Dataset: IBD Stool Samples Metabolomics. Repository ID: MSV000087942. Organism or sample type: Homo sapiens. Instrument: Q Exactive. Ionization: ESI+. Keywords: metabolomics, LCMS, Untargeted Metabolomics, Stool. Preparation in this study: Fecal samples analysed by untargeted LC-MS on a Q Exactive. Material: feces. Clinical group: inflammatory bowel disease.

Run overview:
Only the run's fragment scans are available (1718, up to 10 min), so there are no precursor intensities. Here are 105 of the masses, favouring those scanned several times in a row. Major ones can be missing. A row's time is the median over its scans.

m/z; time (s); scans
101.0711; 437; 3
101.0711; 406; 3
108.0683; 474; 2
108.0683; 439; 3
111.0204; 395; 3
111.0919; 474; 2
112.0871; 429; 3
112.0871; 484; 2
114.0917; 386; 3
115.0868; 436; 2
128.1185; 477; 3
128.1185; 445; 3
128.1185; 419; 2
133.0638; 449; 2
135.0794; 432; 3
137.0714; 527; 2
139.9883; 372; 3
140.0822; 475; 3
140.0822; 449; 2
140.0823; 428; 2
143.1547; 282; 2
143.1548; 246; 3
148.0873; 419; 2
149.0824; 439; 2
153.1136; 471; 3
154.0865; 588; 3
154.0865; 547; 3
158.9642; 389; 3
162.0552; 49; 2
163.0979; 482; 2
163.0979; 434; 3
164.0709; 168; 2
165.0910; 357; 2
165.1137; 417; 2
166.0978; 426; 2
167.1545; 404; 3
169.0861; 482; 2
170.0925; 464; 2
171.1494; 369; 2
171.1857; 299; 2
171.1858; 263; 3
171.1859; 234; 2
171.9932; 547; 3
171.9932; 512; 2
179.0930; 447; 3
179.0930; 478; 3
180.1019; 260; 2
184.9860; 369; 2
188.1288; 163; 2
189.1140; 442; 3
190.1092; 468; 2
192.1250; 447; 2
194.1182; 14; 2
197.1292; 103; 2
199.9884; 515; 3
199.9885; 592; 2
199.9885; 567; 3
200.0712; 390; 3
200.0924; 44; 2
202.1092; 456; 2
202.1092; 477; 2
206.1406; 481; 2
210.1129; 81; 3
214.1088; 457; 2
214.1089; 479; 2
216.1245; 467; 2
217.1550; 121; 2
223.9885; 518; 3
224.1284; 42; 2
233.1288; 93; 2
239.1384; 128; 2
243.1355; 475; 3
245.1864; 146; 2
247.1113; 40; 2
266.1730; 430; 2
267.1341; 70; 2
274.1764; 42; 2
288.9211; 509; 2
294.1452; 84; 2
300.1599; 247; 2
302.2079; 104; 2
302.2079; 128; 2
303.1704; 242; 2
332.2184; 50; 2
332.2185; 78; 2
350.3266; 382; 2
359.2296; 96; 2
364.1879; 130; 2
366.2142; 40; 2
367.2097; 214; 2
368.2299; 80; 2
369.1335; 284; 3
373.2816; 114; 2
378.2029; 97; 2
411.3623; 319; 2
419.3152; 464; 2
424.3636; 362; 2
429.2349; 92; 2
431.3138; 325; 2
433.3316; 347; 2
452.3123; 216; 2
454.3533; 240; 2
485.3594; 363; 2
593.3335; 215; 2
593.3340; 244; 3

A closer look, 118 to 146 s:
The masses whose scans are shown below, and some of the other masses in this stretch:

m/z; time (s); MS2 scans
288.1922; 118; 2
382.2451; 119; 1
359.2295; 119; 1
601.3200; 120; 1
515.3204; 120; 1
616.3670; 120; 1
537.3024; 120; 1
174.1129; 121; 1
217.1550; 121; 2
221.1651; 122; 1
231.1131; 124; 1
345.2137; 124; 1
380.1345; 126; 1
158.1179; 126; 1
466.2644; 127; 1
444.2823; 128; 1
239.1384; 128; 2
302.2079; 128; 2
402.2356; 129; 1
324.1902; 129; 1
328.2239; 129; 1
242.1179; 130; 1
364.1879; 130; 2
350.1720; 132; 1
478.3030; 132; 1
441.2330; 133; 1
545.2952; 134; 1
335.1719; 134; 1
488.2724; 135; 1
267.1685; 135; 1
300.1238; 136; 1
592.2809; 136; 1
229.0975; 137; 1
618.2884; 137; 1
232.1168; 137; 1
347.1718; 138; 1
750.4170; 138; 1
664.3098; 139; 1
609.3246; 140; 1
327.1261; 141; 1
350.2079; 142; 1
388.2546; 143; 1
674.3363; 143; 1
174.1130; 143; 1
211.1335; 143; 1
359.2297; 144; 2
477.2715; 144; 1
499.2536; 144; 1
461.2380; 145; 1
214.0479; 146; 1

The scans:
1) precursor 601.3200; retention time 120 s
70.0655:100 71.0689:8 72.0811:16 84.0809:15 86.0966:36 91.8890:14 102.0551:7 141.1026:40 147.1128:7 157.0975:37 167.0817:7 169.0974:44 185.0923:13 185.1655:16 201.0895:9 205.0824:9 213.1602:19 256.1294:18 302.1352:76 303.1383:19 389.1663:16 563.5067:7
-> Ion C26H45N6O10+, likely [M+H]+ of C26H44N6O10; structure open. (p = 0.98). Likely class: Polypeptides.
Assigned peaks:
70.0655 = C4H8N+
72.0811 = C4H10N+
84.0809 = C5H10N+
86.0966 = C5H12N+
102.0551 = C4H8NO2+
141.1026 = C7H13N2O+
147.1128 = C6H15N2O2+
157.0975 = C7H13N2O2+
167.0817 = C8H11N2O2+
169.0974 = C8H13N2O2+
185.0923 = C8H13N2O3+
185.1655 = C10H21N2O+
201.0895 = C9H9N6+
205.0824 = C7H13N2O5+
213.1602 = C11H21N2O2+
256.1294 = C11H18N3O4+
302.1352 = C12H20N3O6+
389.1663 = C15H25N4O8+

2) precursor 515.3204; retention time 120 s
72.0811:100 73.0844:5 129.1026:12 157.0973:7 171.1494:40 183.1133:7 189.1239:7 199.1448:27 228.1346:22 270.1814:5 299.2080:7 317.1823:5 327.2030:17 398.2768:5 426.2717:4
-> Ion C23H43N6O7+, likely [M+H]+ of C23H42N6O7; structure open. (p = 0.81). Likely class: Carboxylic acids and derivatives.
Assigned peaks:
72.0811 = C4H10N+
129.1026 = C6H13N2O+
157.0973 = C7H13N2O2+
171.1494 = C9H19N2O+
183.1133 = C9H15N2O2+
189.1239 = C8H17N2O3+
199.1448 = C10H19N2O2+
228.1346 = C10H18N3O3+
270.1814 = C13H24N3O3+
299.2080 = C14H27N4O3+
317.1823 = C13H25N4O5+
327.2030 = C15H27N4O4+
398.2768 = C19H36N5O4+
426.2717 = C20H36N5O5+ (C3H7NO2 lost)
Ranked candidates for C23H42N6O7 [M+H]+:
CC(NC(=O)C(NC(=O)C(C)NC(=O)CNC(=O)C(NC(=O)C(N)C(C)C)C(C)C)C(C)C)C(=O)O (in silico) 13%
something else 87%

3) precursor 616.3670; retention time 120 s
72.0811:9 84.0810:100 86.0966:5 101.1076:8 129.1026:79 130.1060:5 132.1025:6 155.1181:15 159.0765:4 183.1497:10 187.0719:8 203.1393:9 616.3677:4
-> Tentative composition C27H50N7O9+. (p = 0.59).
Assigned peaks:
72.0811 = C4H10N+
84.0810 = C5H10N+
86.0966 = C5H12N+
101.1076 = C5H13N2+
129.1026 = C6H13N2O+
132.1025 = C6H14NO2+
155.1181 = C8H15N2O+
159.0765 = C6H11N2O3+
183.1497 = C10H19N2O+
187.0719 = C7H11N2O4+
203.1393 = C9H19N2O3+
616.3677 = precursor

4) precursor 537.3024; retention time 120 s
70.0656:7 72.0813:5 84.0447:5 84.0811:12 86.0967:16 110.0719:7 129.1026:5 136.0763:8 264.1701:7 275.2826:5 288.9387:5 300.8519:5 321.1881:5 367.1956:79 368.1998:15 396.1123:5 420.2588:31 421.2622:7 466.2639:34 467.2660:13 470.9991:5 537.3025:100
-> Appears at about the same time as scan 2, and the two masses fit one molecule, C23H42N6O7, as [M+H]+ there and [M+Na]+ here. The ion is then C23H42N6NaO7+.
Assigned peaks:
70.0656 = C4H8N+
72.0813 = C4H10N+
84.0447 = C4H6NO+
84.0811 = C5H10N+
86.0967 = C5H12N+
110.0719 = C5H8N3+
129.1026 = C6H13N2O+
136.0763 = C8H10NO+
321.1881 = C11H25N6O5+
420.2588 = C19H35N5NaO4+
466.2639 = C20H37N5NaO6+ (C3H5NO lost)
537.3025 = precursor

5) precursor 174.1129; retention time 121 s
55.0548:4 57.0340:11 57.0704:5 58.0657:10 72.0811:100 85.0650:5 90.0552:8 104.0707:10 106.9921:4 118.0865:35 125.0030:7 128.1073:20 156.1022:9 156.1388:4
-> Ion C8H16NO3+, likely [M+H]+ of C8H15NO3; structure open. (p = 0.98). Likely class: Carboxylic acids and derivatives.
Assigned peaks:
55.0548 = C4H7+
57.0340 = C3H5O+
57.0704 = C4H9+
58.0657 = C3H8N+
72.0811 = C4H10N+
85.0650 = C5H9O+ (C3H7NO2 lost)
90.0552 = C3H8NO2+ (C5H8O lost)
104.0707 = C4H10NO2+ (C4H6O lost)
118.0865 = C5H12NO2+ (C3H4O lost)
128.1073 = C7H14NO+ (CH2O2 lost)
156.1022 = C8H14NO2+ (H2O lost)
Ranked candidates for C8H15NO3 [M+H]+:
3-methyl-2-(propanoylamino)butanoic acid, CCC(=O)NC(C(=O)O)C(C)C 31%
2-(propanoylamino)pentanoic acid, CCCC(NC(=O)CC)C(=O)O 8%
something else 61%

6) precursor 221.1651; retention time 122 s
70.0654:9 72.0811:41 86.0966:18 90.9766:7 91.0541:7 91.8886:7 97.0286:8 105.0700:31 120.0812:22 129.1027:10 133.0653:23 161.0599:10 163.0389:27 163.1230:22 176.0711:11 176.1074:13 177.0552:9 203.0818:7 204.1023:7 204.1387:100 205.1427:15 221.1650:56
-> Ion C13H21N2O+, likely [M+H]+ of C13H20N2O; structure open. (p = 0.82).
Assigned peaks:
70.0654 = C4H8N+
72.0811 = C4H10N+
86.0966 = C5H12N+
91.0541 = C7H7+
105.0700 = C8H9+
120.0812 = C8H10N+
129.1027 = C6H13N2O+ (C7H8 lost)
133.0653 = C9H9O+ (C4H12N2 lost)
163.1230 = C10H15N2+ (C3H6O lost)
176.1074 = C11H14NO+ (C2H7N lost)
204.1387 = C13H18NO+ (NH3 lost)
221.1650 = precursor
Ranked candidates for C13H20N2O [M+H]+:
N-(4-aminobutyl)-3-phenylpropanamide, NCCCCNC(=O)CCc1ccccc1 (in silico) 6%
CCc1cccc(C(=O)NCCCCN)c1 (in silico) 4%
N-(4-aminobutyl)-2-(4-methylphenyl)acetamide, Cc1ccc(CC(=O)NCCCCN)cc1 3%
N-(4-aminobutyl)-4-ethylbenzamide, CCc1ccc(C(=O)NCCCCN)cc1 (in silico) 3%
something else 84%

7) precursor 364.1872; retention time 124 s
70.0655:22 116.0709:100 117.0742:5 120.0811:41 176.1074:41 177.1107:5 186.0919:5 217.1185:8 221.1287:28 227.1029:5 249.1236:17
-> Likely Phe-Thr-Pro, CC(O)C(NC(=O)C(N)Cc1ccccc1)C(=O)N1CCCC1C(=O)O or a close isomer (C18H25N3O5, [M+H]+). (p = 0.74). Likely class: Carboxylic acids and derivatives.
Assigned peaks:
70.0655 = C4H8N+
116.0709 = C5H10NO2+
120.0811 = C8H10N+
176.1074 = C11H14NO+
186.0919 = C12H12NO+
217.1185 = C9H17N2O4+
221.1287 = C12H17N2O2+
227.1029 = C10H15N2O4+
249.1236 = C13H17N2O3+

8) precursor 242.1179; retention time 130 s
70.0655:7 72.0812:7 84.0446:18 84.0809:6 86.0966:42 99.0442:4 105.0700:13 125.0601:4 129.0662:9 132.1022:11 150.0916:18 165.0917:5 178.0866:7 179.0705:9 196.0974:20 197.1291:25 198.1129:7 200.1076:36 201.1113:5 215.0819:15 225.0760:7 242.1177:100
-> Tentative composition C15H16NO2+.

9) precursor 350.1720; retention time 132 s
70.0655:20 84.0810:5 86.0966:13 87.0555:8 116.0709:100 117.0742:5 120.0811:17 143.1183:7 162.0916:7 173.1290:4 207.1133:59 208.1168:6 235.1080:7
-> Likely Ser-Phe-Pro, NC(CO)C(=O)NC(Cc1ccccc1)C(=O)N1CCCC1C(=O)O or a close isomer (C17H23N3O5, [M+H]+). (p = 0.74). Likely class: Carboxylic acids and derivatives.
Assigned peaks:
70.0655 = C4H8N+
84.0810 = C5H10N+
86.0966 = C5H12N+
87.0555 = C3H7N2O+
116.0709 = C5H10NO2+
120.0811 = C8H10N+
143.1183 = C7H15N2O+
162.0916 = C10H12NO+
173.1290 = C8H17N2O2+
207.1133 = C11H15N2O2+
235.1080 = C12H15N2O3+

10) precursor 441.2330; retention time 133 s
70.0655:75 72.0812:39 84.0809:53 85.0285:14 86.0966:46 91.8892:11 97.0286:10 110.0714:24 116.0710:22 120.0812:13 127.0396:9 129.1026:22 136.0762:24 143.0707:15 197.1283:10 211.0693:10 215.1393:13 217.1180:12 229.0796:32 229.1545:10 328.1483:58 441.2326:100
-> Tentative composition C18H34N4NaO7+. (p = 0.51).
Assigned peaks:
70.0655 = C4H8N+
72.0812 = C4H10N+
84.0809 = C5H10N+
85.0285 = C4H5O2+
86.0966 = C5H12N+
97.0286 = C5H5O2+
110.0714 = C5H8N3+
116.0710 = C5H10NO2+
120.0812 = C8H10N+
127.0396 = C6H7O3+
129.1026 = C6H13N2O+
136.0762 = C8H10NO+
143.0707 = C7H11O3+
197.1283 = C10H17N2O2+
211.0693 = C7H12N2NaO4+
215.1393 = C10H19N2O3+
217.1180 = C9H17N2O4+
229.0796 = C7H14N2NaO5+
229.1545 = C11H21N2O3+
328.1483 = C12H23N3NaO6+
441.2326 = precursor

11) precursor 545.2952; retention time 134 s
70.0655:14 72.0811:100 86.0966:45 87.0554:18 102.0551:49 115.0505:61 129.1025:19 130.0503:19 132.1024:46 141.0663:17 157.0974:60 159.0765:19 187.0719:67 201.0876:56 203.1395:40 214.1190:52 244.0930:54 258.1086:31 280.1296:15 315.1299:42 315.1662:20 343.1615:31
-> Ion C23H41N6O9+, likely [M+H]+ of C23H40N6O9; structure open. (p = 0.85).
Assigned peaks:
70.0655 = C4H8N+
72.0811 = C4H10N+
86.0966 = C5H12N+
87.0554 = C3H7N2O+
102.0551 = C4H8NO2+
115.0505 = C4H7N2O2+
129.1025 = C6H13N2O+
130.0503 = C5H8NO3+
132.1024 = C6H14NO2+
141.0663 = C6H9N2O2+
157.0974 = C7H13N2O2+
159.0765 = C6H11N2O3+
187.0719 = C7H11N2O4+
201.0876 = C8H13N2O4+
203.1395 = C9H19N2O3+
214.1190 = C9H16N3O3+
244.0930 = C9H14N3O5+
258.1086 = C10H16N3O5+
280.1296 = C13H18N3O4+
315.1299 = C12H19N4O6+
343.1615 = C14H23N4O6+

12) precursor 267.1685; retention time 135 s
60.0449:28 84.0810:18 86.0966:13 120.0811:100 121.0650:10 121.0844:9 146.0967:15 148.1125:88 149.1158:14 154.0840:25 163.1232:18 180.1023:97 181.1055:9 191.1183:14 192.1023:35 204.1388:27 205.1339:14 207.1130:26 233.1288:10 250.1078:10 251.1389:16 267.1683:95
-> Ion C12H24N2NaO3+, likely [M+Na]+ of C12H24N2O3; structure open. (p = 0.74). Likely class: Carboxylic acids and derivatives.
Assigned peaks:
60.0449 = C2H6NO+
84.0810 = C5H10N+
86.0966 = C5H12N+
120.0811 = C8H10N+
121.0650 = C8H9O+
146.0967 = C10H12N+
148.1125 = C10H14N+
154.0840 = C6H13NNaO2+
163.1232 = C10H15N2+
180.1023 = C10H14NO2+
267.1683 = precursor
Ranked candidates for C12H24N2O3 [M+Na]+:
Leucylleucine, CC(C)CC(N)C(=O)NC(CC(C)C)C(=O)O 14%
H-Ile-Leu-OH, CCC(C)C(N)C(=O)NC(CC(C)C)C(=O)O 10%
Isoleucylisoleucine, CCC(C)C(N)C(=O)NC(C(=O)O)C(C)CC 6%
H-Leu-Ile-OH, CCC(C)C(NC(=O)C(N)CC(C)C)C(=O)O 3%
something else 67%

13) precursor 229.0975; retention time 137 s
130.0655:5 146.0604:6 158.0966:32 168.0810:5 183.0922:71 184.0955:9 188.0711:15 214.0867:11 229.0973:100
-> Tentatively CC1=NC(C(=O)O)Cc2c1[nH]c1ccccc21 (C13H12N2O2, [M+H]+). (p = 0.56).
Assigned peaks:
130.0655 = C9H8N+ (C4H5NO2 lost)
146.0604 = C9H8NO+ (C4H5NO lost)
158.0966 = C11H12N+ (C2HNO2 lost)
168.0810 = C12H10N+ (CH3NO2 lost)
183.0922 = C12H11N2+ (CH2O2 lost)
188.0711 = C11H10NO2+ (C2H3N lost)
229.0973 = precursor
Ranked candidates for C13H12N2O2 [M+H]+:
CC1=NC(C(=O)O)Cc2c1[nH]c1ccccc21 56%
something else 44%

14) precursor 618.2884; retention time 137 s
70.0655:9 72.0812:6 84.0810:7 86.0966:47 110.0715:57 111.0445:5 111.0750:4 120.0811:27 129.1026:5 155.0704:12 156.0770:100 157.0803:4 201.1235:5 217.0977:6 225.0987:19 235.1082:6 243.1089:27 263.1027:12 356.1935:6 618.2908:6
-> Tentative composition C28H40N7O9+. (p = 0.84).
Assigned peaks:
70.0655 = C4H8N+
72.0812 = C4H10N+
84.0810 = C5H10N+
86.0966 = C5H12N+
110.0715 = C5H8N3+
111.0445 = C6H7O2+
120.0811 = C8H10N+
129.1026 = C6H13N2O+
155.0704 = C8H11O3+
156.0770 = C6H10N3O2+
201.1235 = C9H17N2O3+
217.0977 = C12H13N2O2+
225.0987 = C9H13N4O3+
235.1082 = C12H15N2O3+
263.1027 = C13H15N2O4+
618.2908 = precursor

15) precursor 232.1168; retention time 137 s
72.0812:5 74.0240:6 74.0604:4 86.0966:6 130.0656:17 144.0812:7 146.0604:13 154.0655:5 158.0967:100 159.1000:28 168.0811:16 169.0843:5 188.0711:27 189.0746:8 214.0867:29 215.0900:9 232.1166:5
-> [M+H]+ of C13H14N2O2, probably Tetrahydroharman-3-carboxylic acid, CC1NC(C(=O)O)Cc2c1[nH]c1ccccc21. What was isolated is the M+1 isotope of that ion. (p = 0.75)

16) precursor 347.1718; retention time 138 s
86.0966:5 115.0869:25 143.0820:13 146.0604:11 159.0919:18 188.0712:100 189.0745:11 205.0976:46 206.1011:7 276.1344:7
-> Likely CC(N)C(=O)NC(C)C(=O)NC(Cc1c[nH]c2ccccc12)C(=O)O or a close isomer (C17H22N4O4, [M+H]+). (p = 0.75).
Assigned peaks:
86.0966 = C5H12N+
115.0869 = C5H11N2O+
143.0820 = C6H11N2O2+
146.0604 = C9H8NO+
159.0919 = C10H11N2+
188.0712 = C11H10NO2+
205.0976 = C11H13N2O2+
276.1344 = C14H18N3O3+ (C3H5NO lost)

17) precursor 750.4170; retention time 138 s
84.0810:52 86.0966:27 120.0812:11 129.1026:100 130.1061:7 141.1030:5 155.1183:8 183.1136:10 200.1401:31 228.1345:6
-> Low-mass fragments fit 155.1183 C8H15N2O+, 141.1030 C7H13N2O+, 129.1026 C6H13N2O+, 120.0812 C8H10N+, 86.0966 C5H12N+, 84.0810 C5H10N+. Commonly read as 86.0966 (leucine or isoleucine immonium), 84.0810 (lysine or pipecolate immonium), though other structures fit.

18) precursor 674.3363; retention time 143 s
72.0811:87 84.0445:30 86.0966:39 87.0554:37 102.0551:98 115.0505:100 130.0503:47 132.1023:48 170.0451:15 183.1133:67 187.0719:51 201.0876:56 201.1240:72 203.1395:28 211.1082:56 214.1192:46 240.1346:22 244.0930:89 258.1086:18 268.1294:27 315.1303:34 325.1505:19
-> Ion C28H48N7O12+, likely [M+H]+ of C28H47N7O12; structure open. (p = 0.90). Likely class: Carboxylic acids and derivatives.
Assigned peaks:
72.0811 = C4H10N+
84.0445 = C4H6NO+
86.0966 = C5H12N+
87.0554 = C3H7N2O+
102.0551 = C4H8NO2+
115.0505 = C4H7N2O2+
130.0503 = C5H8NO3+
132.1023 = C6H14NO2+
170.0451 = C7H8NO4+
183.1133 = C9H15N2O2+
187.0719 = C7H11N2O4+
201.0876 = C8H13N2O4+
201.1240 = C9H17N2O3+
203.1395 = C9H19N2O3+
211.1082 = C10H15N2O3+
214.1192 = C9H16N3O3+
240.1346 = C11H18N3O3+
244.0930 = C9H14N3O5+
258.1086 = C10H16N3O5+
268.1294 = C12H18N3O4+

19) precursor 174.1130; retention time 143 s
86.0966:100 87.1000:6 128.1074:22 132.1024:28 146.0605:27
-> [M+H]+, C8H15NO3, CC(=O)NC(CC(C)C)C(=O)O, N-acetyl-l-leucine [level 2] No standard was run, so an isomer is possible. Class: Organic acids and derivatives / Carboxylic acids and derivatives.
Assigned peaks:
86.0966 = C5H12N+ (C3H4O3 lost)
128.1074 = C7H14NO+ (CH2O2 lost)
132.1024 = C6H14NO2+ (C2H2O lost)

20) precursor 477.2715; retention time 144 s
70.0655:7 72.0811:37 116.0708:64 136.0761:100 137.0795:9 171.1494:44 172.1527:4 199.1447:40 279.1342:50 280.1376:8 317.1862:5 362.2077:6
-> Ion C24H37N4O6+, likely [M+H]+ of C24H36N4O6; structure open. (p = 1.00).
Assigned peaks:
70.0655 = C4H8N+
72.0811 = C4H10N+
116.0708 = C5H10NO2+
136.0761 = C8H10NO+
171.1494 = C9H19N2O+
199.1447 = C10H19N2O2+
279.1342 = C14H19N2O4+
317.1862 = C18H25N2O3+
362.2077 = C19H28N3O4+
Ranked candidates for C24H36N4O6 [M+H]+:
CC(C)C(N)C(=O)NC(C(=O)NC(Cc1ccc(O)cc1)C(=O)N1CCCC1C(=O)O)C(C)C (in silico) 22%
something else 78%

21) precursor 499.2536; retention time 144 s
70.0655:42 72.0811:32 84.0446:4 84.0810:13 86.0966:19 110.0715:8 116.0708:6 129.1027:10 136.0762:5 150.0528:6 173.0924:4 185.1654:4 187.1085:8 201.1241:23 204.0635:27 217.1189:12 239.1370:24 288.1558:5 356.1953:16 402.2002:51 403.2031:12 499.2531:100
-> Appears at about the same time as scan 20, and the two masses fit one molecule, C24H36N4O6, as [M+H]+ there and [M+Na]+ here. Without that clue: Low-mass fragments fit 173.0924 C7H13N2O3+, 136.0762 C8H10NO+, 129.1027 C6H13N2O+, 116.0708 C5H10NO2+, 110.0715 C5H8N3+, 86.0966 C5H12N+, 84.0810 C5H10N+, 84.0446 C4H6NO+, 72.0811 C4H10N+, 70.0655 C4H8N+. Commonly read as 86.0966 (leucine or isoleucine immonium), 84.0810 (lysine or pipecolate immonium), 70.0655 (proline immonium), though other structures fit.

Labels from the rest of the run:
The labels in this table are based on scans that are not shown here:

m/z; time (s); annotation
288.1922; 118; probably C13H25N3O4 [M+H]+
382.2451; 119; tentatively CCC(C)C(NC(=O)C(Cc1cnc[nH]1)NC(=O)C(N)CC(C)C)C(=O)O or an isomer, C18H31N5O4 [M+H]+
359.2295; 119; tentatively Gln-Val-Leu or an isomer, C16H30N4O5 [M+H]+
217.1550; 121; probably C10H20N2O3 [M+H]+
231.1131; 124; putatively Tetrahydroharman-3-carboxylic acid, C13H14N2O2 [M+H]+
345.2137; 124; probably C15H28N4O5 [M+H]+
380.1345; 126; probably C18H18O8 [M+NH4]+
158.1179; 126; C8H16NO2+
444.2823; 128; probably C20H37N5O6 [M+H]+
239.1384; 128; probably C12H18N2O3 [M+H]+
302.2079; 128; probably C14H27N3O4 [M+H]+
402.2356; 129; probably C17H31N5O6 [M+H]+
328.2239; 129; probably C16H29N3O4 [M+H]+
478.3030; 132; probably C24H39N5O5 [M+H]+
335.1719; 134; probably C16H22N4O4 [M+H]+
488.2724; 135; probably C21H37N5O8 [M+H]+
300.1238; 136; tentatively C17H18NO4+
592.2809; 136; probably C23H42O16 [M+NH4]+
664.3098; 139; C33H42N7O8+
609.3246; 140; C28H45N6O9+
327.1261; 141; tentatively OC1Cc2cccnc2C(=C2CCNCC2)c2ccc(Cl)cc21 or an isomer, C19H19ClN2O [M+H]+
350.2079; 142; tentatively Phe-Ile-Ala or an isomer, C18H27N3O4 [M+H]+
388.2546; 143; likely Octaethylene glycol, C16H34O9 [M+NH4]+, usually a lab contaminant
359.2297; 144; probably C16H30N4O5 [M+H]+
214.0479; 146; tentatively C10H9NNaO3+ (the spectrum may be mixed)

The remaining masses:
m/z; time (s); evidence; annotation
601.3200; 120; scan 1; probably C26H44N6O10 [M+H]+
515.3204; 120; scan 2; probably C23H42N6O7 [M+H]+
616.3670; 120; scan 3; tentatively C27H50N7O9+
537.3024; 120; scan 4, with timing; probably [M+Na]+ of the molecule that gives 515.3204 (C23H42N6O7)
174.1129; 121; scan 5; probably C8H15NO3 [M+H]+
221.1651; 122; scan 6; probably C13H20N2O [M+H]+
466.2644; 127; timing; probably [M+Na]+ of the molecule that gives 444.2823 (C20H37N5O6)
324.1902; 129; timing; probably [M+Na]+ of the molecule that gives 302.2079 (C14H27N3O4)
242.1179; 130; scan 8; tentatively C15H16NO2+
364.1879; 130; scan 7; likely Phe-Thr-Pro or an isomer, C18H25N3O5 [M+H]+
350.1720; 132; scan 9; likely Ser-Phe-Pro or an isomer, C17H23N3O5 [M+H]+
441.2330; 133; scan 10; tentatively C18H34N4NaO7+
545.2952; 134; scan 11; probably C23H40N6O9 [M+H]+
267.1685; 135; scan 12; probably C12H24N2O3 [M+Na]+
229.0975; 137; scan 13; tentatively CC1=NC(C(=O)O)Cc2c1[nH]c1ccccc21, C13H12N2O2 [M+H]+
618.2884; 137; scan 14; tentatively C28H40N7O9+
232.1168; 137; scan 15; perhaps an isotope peak of C13H15N2O2+
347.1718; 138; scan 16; likely CC(N)C(=O)NC(C)C(=O)NC(Cc1c[nH]c2ccccc12)C(=O)O or an isomer, C17H22N4O4 [M+H]+
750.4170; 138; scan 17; unknown
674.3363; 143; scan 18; probably C28H47N7O12 [M+H]+
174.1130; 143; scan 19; putatively N-acetyl-l-leucine or an isomer, C8H15NO3 [M+H]+
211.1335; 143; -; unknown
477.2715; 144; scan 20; probably C24H36N4O6 [M+H]+
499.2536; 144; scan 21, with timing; probably [M+Na]+ of the molecule that gives 477.2715 (C24H36N4O6)
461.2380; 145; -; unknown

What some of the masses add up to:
- At 120 s, 2 masses probably come from one molecule, C23H42N6O7: 515.3204 [M+H]+ and 537.3024 [M+Na]+.
- At 128 s, 2 masses probably come from one molecule, C20H37N5O6: 444.2823 [M+H]+ and 466.2644 [M+Na]+.
- At 128 s, 2 masses probably come from one molecule, C14H27N3O4: 302.2079 [M+H]+ and 324.1902 [M+Na]+.
- At 144 s, 2 masses probably come from one molecule, C24H36N4O6: 477.2715 [M+H]+ and 499.2536 [M+Na]+.